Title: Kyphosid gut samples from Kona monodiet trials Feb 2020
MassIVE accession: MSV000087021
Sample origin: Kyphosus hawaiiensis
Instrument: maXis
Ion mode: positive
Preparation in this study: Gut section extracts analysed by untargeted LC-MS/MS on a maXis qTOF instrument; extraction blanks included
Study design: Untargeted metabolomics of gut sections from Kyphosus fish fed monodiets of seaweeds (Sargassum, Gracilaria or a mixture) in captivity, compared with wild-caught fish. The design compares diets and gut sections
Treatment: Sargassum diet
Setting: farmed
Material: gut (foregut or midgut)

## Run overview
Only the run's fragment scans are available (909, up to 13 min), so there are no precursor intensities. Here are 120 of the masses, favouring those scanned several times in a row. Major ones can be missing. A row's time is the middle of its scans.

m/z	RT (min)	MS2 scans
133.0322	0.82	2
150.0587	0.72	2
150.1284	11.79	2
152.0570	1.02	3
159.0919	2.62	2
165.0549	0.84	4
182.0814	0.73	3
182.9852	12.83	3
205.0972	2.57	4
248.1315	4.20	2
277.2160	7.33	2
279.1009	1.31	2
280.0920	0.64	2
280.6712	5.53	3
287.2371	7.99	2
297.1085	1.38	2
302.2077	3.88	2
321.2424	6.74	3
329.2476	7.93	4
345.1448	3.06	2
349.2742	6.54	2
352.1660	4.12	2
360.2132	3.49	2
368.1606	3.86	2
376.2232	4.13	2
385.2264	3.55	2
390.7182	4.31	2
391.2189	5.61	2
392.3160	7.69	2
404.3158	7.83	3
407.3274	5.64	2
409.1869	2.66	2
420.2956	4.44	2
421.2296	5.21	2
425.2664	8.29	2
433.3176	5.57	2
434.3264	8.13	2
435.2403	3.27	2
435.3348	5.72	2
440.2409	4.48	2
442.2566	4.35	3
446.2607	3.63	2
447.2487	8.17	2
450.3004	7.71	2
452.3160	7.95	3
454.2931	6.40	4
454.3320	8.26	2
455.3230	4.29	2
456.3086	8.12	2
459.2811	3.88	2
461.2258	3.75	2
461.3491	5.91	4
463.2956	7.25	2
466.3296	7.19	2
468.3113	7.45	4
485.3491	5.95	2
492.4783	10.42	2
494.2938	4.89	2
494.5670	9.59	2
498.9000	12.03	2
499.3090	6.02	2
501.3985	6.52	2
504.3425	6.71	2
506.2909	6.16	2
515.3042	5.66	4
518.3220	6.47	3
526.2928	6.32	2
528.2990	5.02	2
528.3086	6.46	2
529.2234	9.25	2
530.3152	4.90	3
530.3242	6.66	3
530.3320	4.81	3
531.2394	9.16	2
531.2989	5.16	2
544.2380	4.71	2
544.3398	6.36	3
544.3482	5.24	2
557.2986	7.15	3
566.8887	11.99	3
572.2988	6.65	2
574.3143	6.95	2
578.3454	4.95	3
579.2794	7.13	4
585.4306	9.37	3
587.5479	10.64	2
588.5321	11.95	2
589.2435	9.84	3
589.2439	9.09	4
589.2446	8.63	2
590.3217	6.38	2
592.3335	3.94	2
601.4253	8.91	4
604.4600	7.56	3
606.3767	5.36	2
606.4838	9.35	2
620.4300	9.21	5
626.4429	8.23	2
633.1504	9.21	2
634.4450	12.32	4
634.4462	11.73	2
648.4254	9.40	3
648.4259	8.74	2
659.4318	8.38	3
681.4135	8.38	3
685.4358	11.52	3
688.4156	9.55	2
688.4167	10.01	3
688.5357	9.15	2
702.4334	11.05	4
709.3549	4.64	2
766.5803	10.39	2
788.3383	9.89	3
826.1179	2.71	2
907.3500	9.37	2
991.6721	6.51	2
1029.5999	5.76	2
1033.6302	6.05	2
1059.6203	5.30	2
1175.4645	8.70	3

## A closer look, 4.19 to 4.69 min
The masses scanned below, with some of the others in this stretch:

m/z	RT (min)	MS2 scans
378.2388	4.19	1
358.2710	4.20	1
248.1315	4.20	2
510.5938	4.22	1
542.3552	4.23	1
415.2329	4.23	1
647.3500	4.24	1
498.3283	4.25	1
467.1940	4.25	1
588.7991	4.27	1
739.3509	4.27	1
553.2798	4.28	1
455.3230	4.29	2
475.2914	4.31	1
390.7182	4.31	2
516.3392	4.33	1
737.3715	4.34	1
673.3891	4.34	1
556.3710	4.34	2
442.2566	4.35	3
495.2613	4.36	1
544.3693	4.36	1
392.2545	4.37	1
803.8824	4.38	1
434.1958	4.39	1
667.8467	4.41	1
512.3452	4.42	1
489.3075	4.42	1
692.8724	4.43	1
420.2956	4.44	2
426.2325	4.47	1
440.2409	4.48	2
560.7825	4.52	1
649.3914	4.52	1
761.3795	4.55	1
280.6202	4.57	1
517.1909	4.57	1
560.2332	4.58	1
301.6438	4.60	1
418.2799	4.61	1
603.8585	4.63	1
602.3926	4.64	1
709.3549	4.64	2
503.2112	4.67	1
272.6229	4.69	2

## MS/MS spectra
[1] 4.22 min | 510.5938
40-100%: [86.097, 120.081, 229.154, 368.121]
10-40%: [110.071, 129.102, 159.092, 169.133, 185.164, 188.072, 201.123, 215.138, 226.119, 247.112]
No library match. Formula: undetermined. Low-mass fragments fit 159.092 C10H11N2+, 129.102 C6H13N2O+, 120.081 C8H10N+, 110.071 C5H8N3+. Often a marker: 159.092 (tryptophan immonium), 120.081 (phenylalanine immonium), 110.071 (histidine immonium); isomers are possible.

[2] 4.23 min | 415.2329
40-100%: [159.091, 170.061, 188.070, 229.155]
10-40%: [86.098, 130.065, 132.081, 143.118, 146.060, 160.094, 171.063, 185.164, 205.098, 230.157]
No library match. Formula: undetermined. Low-mass fragments fit 146.060 C9H8NO+, 143.118 C7H15N2O+, 132.081 C9H10N+.

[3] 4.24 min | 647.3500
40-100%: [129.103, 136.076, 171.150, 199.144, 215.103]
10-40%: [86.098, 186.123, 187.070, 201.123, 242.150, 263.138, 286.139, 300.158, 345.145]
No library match. Formula: undetermined. Low-mass fragments fit 171.150 C9H19N2O+, 136.076 C8H10NO+, 129.103 C6H13N2O+. Often a marker: 136.076 (tyrosine immonium); isomers are possible.

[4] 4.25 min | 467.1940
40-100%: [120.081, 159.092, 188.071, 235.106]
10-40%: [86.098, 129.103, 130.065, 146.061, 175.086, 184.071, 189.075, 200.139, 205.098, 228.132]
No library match. Formula: undetermined. Low-mass fragments fit 159.092 C10H11N2+, 130.065 C9H8N+, 129.103 C6H13N2O+, 120.081 C8H10N+. Often a marker: 159.092 (tryptophan immonium), 130.065 (indole methylene), 120.081 (phenylalanine immonium); isomers are possible.

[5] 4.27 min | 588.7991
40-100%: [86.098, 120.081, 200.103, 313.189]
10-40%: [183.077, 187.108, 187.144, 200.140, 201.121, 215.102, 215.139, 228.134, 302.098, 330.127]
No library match. Formula: undetermined. Low-mass fragments fit 120.081 C8H10N+. Often a marker: 120.081 (phenylalanine immonium); isomers are possible.

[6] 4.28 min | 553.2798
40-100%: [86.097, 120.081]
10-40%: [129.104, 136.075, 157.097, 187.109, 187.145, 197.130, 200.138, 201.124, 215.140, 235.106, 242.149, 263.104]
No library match. Formula: undetermined. Low-mass fragments fit 157.097 C7H13N2O2+, 120.081 C8H10N+. Often a marker: 120.081 (phenylalanine immonium); isomers are possible.

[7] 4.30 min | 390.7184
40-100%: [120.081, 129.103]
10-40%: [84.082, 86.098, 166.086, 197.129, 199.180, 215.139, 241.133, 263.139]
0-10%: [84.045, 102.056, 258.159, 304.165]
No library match. Formula: undetermined. Low-mass fragments fit 129.103 C6H13N2O+, 120.081 C8H10N+, 84.045 C4H6NO+. Often a marker: 120.081 (phenylalanine immonium); isomers are possible.

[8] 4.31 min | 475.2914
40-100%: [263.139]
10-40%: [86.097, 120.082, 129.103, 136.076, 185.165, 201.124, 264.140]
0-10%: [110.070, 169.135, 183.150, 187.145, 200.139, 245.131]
Ion formula probably C25H39N4O5+. Confidence 0.68.
Fragment ions: 86.097 C5H12N+ | 120.082 C8H10N+ | 129.103 C6H13N2O+ | 136.076 C8H10NO+ | 183.150 C10H19N2O+ | 185.165 C10H21N2O+ | 187.145 C9H19N2O2+ | 201.124 C9H17N2O3+ | 263.139 C14H19N2O3+

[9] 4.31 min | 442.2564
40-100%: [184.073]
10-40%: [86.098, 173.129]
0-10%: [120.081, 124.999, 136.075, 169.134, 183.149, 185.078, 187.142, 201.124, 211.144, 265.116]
Tentatively the lipid LPC 11:0;O (C19H40NO8P, [M+H]+). This scan alone may not settle the call. Confidence 0.58.
Fragment ions: 86.098 C5H12N+ | 120.081 C8H10N+ | 184.073 C5H15NO4P+

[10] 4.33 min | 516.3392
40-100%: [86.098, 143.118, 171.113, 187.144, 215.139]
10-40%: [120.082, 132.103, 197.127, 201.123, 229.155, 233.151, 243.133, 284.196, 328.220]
Ion C24H46N5O7+, likely [M+H]+ of C24H45N5O7; structure open. Confidence 0.95. Class: Carboxylic acids and derivatives.
Fragment ions: 132.103 C6H14NO2+ | 143.118 C7H15N2O+ | 171.113 C8H15N2O2+ | 197.127 C8H15N5O+• | 229.155 C11H21N2O3+ | 233.151 C10H21N2O4+ | 243.133 C9H17N5O3+• | 328.220 C11H30N5O6+

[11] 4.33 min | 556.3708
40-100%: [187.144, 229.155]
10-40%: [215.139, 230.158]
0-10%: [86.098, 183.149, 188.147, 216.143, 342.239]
Ion C27H50N5O7+, likely [M+H]+ of C27H49N5O7; structure open. Confidence 0.99. Class: Polypeptides.
Fragment ions: 86.098 C5H12N+ | 183.149 C10H19N2O+ | 187.144 C9H19N2O2+ | 215.139 C10H19N2O3+ | 229.155 C11H21N2O3+

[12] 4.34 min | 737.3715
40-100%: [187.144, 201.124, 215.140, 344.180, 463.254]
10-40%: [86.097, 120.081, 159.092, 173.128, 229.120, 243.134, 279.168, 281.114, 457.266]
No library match. Formula: undetermined. Low-mass fragments fit 120.081 C8H10N+, 86.097 C5H12N+. Often a marker: 120.081 (phenylalanine immonium), 86.097 (leucine or isoleucine immonium); isomers are possible.

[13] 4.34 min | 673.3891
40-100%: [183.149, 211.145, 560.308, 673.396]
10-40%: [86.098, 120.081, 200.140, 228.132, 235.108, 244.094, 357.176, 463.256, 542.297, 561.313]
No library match. Formula: undetermined. Low-mass fragments fit 120.081 C8H10N+. Often a marker: 120.081 (phenylalanine immonium); isomers are possible.

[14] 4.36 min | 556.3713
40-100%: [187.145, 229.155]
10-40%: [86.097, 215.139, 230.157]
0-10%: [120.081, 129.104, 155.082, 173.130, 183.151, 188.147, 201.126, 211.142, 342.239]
Ion C27H50N5O7+, likely [M+H]+ of C27H49N5O7; structure open. Confidence 0.96. Class: Polypeptides.
Fragment ions: 86.097 C5H12N+ | 120.081 C8H10N+ | 129.104 C6H13N2O+ | 155.082 C7H11N2O2+ | 183.151 C10H19N2O+ | 187.145 C9H19N2O2+ | 229.155 C11H21N2O3+

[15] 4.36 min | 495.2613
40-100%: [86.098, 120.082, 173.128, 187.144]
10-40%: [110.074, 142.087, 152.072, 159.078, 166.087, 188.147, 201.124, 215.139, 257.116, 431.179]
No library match. Formula: undetermined. Low-mass fragments fit 166.087 C9H12NO2+, 142.087 C7H12NO2+, 120.082 C8H10N+. Often a marker: 120.082 (phenylalanine immonium); isomers are possible.

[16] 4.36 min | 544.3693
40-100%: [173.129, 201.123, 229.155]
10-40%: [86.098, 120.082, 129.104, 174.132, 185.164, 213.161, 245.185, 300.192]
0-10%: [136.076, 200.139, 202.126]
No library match. Formula: undetermined. Low-mass fragments fit 173.129 C8H17N2O2+, 136.076 C8H10NO+.

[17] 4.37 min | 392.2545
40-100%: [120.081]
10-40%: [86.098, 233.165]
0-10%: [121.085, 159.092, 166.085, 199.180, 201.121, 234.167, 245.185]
Tentatively Phe-Leu-Ile, CCC(C)C(NC(=O)C(CC(C)C)NC(=O)C(N)Cc1ccccc1)C(=O)O or a related isomer (C21H33N3O4, [M+H]+). Confidence 0.52. Class: Polypeptides.
Fragment ions: 86.098 C5H12N+ | 120.081 C8H10N+ | 159.092 C10H11N2+ | 199.180 C11H23N2O+ | 233.165 C14H21N2O+

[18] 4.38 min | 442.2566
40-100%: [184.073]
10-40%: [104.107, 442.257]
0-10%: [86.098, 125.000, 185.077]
Tentatively the lipid LPC 11:0;O (C19H40NO8P, [M+H]+). Confidence 0.62.
Fragment ions: 86.098 C5H12N+ | 104.107 C5H14NO+ | 125.000 C2H6O4P+ | 184.073 C5H15NO4P+ | 442.257 C19H41NO8P+ (precursor)

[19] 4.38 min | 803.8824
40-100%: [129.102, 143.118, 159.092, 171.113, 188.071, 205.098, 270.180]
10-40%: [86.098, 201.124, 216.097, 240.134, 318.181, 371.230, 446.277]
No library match. Formula: undetermined. Low-mass fragments fit 171.113 C8H15N2O2+, 159.092 C10H11N2+, 143.118 C7H15N2O+, 129.102 C6H13N2O+. Often a marker: 159.092 (tryptophan immonium); isomers are possible.

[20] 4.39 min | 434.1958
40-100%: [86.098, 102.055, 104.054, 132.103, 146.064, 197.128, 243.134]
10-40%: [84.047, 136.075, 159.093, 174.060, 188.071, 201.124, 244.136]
Ion C18H32N3O7S+, likely [M+H]+ of C18H31N3O7S; structure open. Confidence 0.97. Class: Carboxylic acids and derivatives.
Candidates for C18H31N3O7S [M+H]+, with the chance of each: 17% CSCCC(NC(C)=O)C(=O)NC(CCC(=O)O)C(=O)NC(CC(C)C)C(=O)O (in silico) | 4% CCC(C)C(NC(=O)C(CCC(=O)O)NC(=O)C(CCSC)NC(C)=O)C(=O)O (in silico) | 79% not listed
Fragment ions: 102.055 C4H8NO2+ | 132.103 C6H14NO2+ | 136.075 C8H10NO+ | 146.064 C6H12NOS+ | 174.060 C7H12NO2S+ | 188.071 C11H10NO2+ | 197.128 C10H17N2O2+ | 201.124 C9H17N2O3+

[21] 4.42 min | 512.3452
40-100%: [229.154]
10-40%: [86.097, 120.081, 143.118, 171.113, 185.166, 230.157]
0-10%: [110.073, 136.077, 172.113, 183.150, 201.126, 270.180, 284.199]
Ion C25H46N5O6+, likely [M+H]+ of C25H45N5O6; structure open. Confidence 0.92.
Fragment ions: 86.097 C5H12N+ | 110.073 C5H8N3+ | 120.081 C8H10N+ | 136.077 C8H10NO+ | 143.118 C7H15N2O+ | 171.113 C8H15N2O2+ | 172.113 C12H14N+ | 183.150 C10H19N2O+ | 185.166 C10H21N2O+

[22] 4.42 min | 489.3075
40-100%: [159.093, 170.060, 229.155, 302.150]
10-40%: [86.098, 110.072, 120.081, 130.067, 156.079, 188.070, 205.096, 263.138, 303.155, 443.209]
Ion C26H41N4O5+, likely [M+H]+ of C26H40N4O5; structure open. This scan alone may not settle the call. Confidence 0.92.
Fragment ions: 86.098 C5H12N+ | 110.072 C5H8N3+ | 120.081 C8H10N+ | 159.093 C10H11N2+ | 170.060 C11H8NO+ | 188.070 C9H8N4O+• | 229.155 C11H21N2O3+ | 302.150 C16H20N3O3+

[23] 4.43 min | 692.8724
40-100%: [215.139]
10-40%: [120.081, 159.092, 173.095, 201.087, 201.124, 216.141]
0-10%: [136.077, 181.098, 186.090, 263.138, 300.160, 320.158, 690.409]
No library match. Formula: undetermined. Low-mass fragments fit 159.092 C10H11N2+, 120.081 C8H10N+.

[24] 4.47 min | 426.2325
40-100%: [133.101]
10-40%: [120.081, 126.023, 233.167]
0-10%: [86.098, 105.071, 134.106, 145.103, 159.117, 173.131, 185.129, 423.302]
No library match. Formula: undetermined. Low-mass fragments fit 159.117 C12H15+, 133.101 C10H13+, 120.081 C8H10N+. Often a marker: 120.081 (phenylalanine immonium); isomers are possible.

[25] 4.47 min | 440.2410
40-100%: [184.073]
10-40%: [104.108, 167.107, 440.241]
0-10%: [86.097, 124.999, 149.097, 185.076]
Lipid PC 11:0 (C19H38NO8P, [M+H]+); chains and positions are not fixed. Confidence 0.93.
Fragment ions: 86.097 C5H12N+ | 104.108 C5H14NO+ | 124.999 C2H6O4P+ | 149.097 C10H13O+ | 167.107 C10H15O2+ | 184.073 C5H15NO4P+ | 440.241 C19H39NO8P+ (precursor)

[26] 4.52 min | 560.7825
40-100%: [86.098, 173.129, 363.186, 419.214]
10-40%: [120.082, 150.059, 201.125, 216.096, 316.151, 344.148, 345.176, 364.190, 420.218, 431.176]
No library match. Formula: undetermined. Low-mass fragments fit 173.129 C8H17N2O2+.

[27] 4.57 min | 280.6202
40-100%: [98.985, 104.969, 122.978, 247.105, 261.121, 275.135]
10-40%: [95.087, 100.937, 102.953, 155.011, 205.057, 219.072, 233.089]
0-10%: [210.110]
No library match. Formula: undetermined.

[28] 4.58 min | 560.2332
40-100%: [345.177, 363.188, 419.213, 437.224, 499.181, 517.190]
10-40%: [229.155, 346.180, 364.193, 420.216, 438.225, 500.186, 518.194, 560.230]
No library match. Formula: undetermined.

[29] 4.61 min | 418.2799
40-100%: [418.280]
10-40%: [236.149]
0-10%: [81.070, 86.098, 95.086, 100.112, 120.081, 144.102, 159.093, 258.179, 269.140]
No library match. Candidate ion formulas, none certain: C21H40NO7+, score 0.55. Assuming C21H40NO7+: peaks explained: 236.149 C10H22NO5+, 95.086 C7H11+, 81.070 C6H9+.

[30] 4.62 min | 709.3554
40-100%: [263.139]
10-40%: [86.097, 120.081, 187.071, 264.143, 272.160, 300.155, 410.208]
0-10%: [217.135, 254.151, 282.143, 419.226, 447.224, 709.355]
Ion C36H49N6O9+, likely [M+H]+ of C36H48N6O9; structure open. Confidence 0.95. Class: Polypeptides.
Fragment ions: 86.097 C5H12N+ | 120.081 C8H10N+ | 217.135 C13H17N2O+ | 254.151 C12H20N3O3+ | 263.139 C14H19N2O3+ | 272.160 C10H20N6O3+• | 410.208 C23H28N3O4+ | 419.226 C16H31N6O7+ | 447.224 C22H31N4O6+ | 709.355 C36H49N6O9+ (precursor)

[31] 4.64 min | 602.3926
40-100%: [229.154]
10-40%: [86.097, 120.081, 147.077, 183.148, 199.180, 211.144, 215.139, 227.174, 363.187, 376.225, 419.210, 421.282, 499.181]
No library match. Formula: undetermined. Low-mass fragments fit 147.077 C5H11N2O3+.

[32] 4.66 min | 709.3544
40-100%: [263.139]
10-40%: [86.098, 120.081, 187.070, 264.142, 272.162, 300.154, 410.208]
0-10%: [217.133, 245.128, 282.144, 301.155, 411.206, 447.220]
Ion C36H49N6O9+, likely [M+H]+ of C36H48N6O9; structure open. Confidence 0.94. Class: Polypeptides.
Fragment ions: 120.081 C8H10N+ | 187.070 C5H9N5O3+• | 263.139 C14H19N2O3+ | 272.162 C12H22N3O4+ | 410.208 C23H28N3O4+

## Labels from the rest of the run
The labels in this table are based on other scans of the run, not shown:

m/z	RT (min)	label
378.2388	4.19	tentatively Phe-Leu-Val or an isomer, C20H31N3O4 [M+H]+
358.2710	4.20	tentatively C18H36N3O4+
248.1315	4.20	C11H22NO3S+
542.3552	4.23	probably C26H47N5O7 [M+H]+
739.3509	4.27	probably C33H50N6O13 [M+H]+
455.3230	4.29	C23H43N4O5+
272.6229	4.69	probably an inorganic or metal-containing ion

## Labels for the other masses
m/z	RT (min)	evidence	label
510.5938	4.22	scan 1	unknown
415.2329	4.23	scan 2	unknown
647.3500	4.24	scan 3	unknown
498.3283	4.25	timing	probably [M+H-H2O]+ of the molecule that gives 516.3392 (C24H45N5O7)
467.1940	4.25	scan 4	unknown
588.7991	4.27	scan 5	unknown
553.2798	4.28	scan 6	unknown
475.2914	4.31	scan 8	tentatively C25H39N4O5+
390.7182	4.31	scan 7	unknown
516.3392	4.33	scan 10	probably C24H45N5O7 [M+H]+
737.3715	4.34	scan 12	unknown
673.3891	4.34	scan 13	unknown
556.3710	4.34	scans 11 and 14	probably C27H49N5O7 [M+H]+
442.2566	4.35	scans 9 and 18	tentatively LPC 11:0;O, C19H40NO8P [M+H]+
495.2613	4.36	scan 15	unknown
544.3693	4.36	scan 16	unknown
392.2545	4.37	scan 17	tentatively Phe-Leu-Ile or an isomer, C21H33N3O4 [M+H]+
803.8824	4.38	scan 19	unknown
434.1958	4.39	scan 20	probably C18H31N3O7S [M+H]+
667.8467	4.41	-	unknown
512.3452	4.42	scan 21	probably C25H45N5O6 [M+H]+
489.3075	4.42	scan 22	probably C26H40N4O5 [M+H]+
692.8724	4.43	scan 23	unknown
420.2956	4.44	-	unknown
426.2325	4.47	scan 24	unknown
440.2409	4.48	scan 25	PC 11:0, C19H38NO8P [M+H]+
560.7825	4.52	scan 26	unknown
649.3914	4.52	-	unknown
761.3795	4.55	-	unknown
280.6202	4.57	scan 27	unknown
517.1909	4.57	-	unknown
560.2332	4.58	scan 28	unknown
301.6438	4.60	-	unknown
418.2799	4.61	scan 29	unknown
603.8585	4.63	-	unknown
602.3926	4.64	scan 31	unknown
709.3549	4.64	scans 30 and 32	probably C36H48N6O9 [M+H]+
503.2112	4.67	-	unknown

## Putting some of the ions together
- At 4.33 min, 2 masses probably come from one molecule, C24H45N5O7: 516.3392 [M+H]+ and 498.3283 [M+H-H2O]+.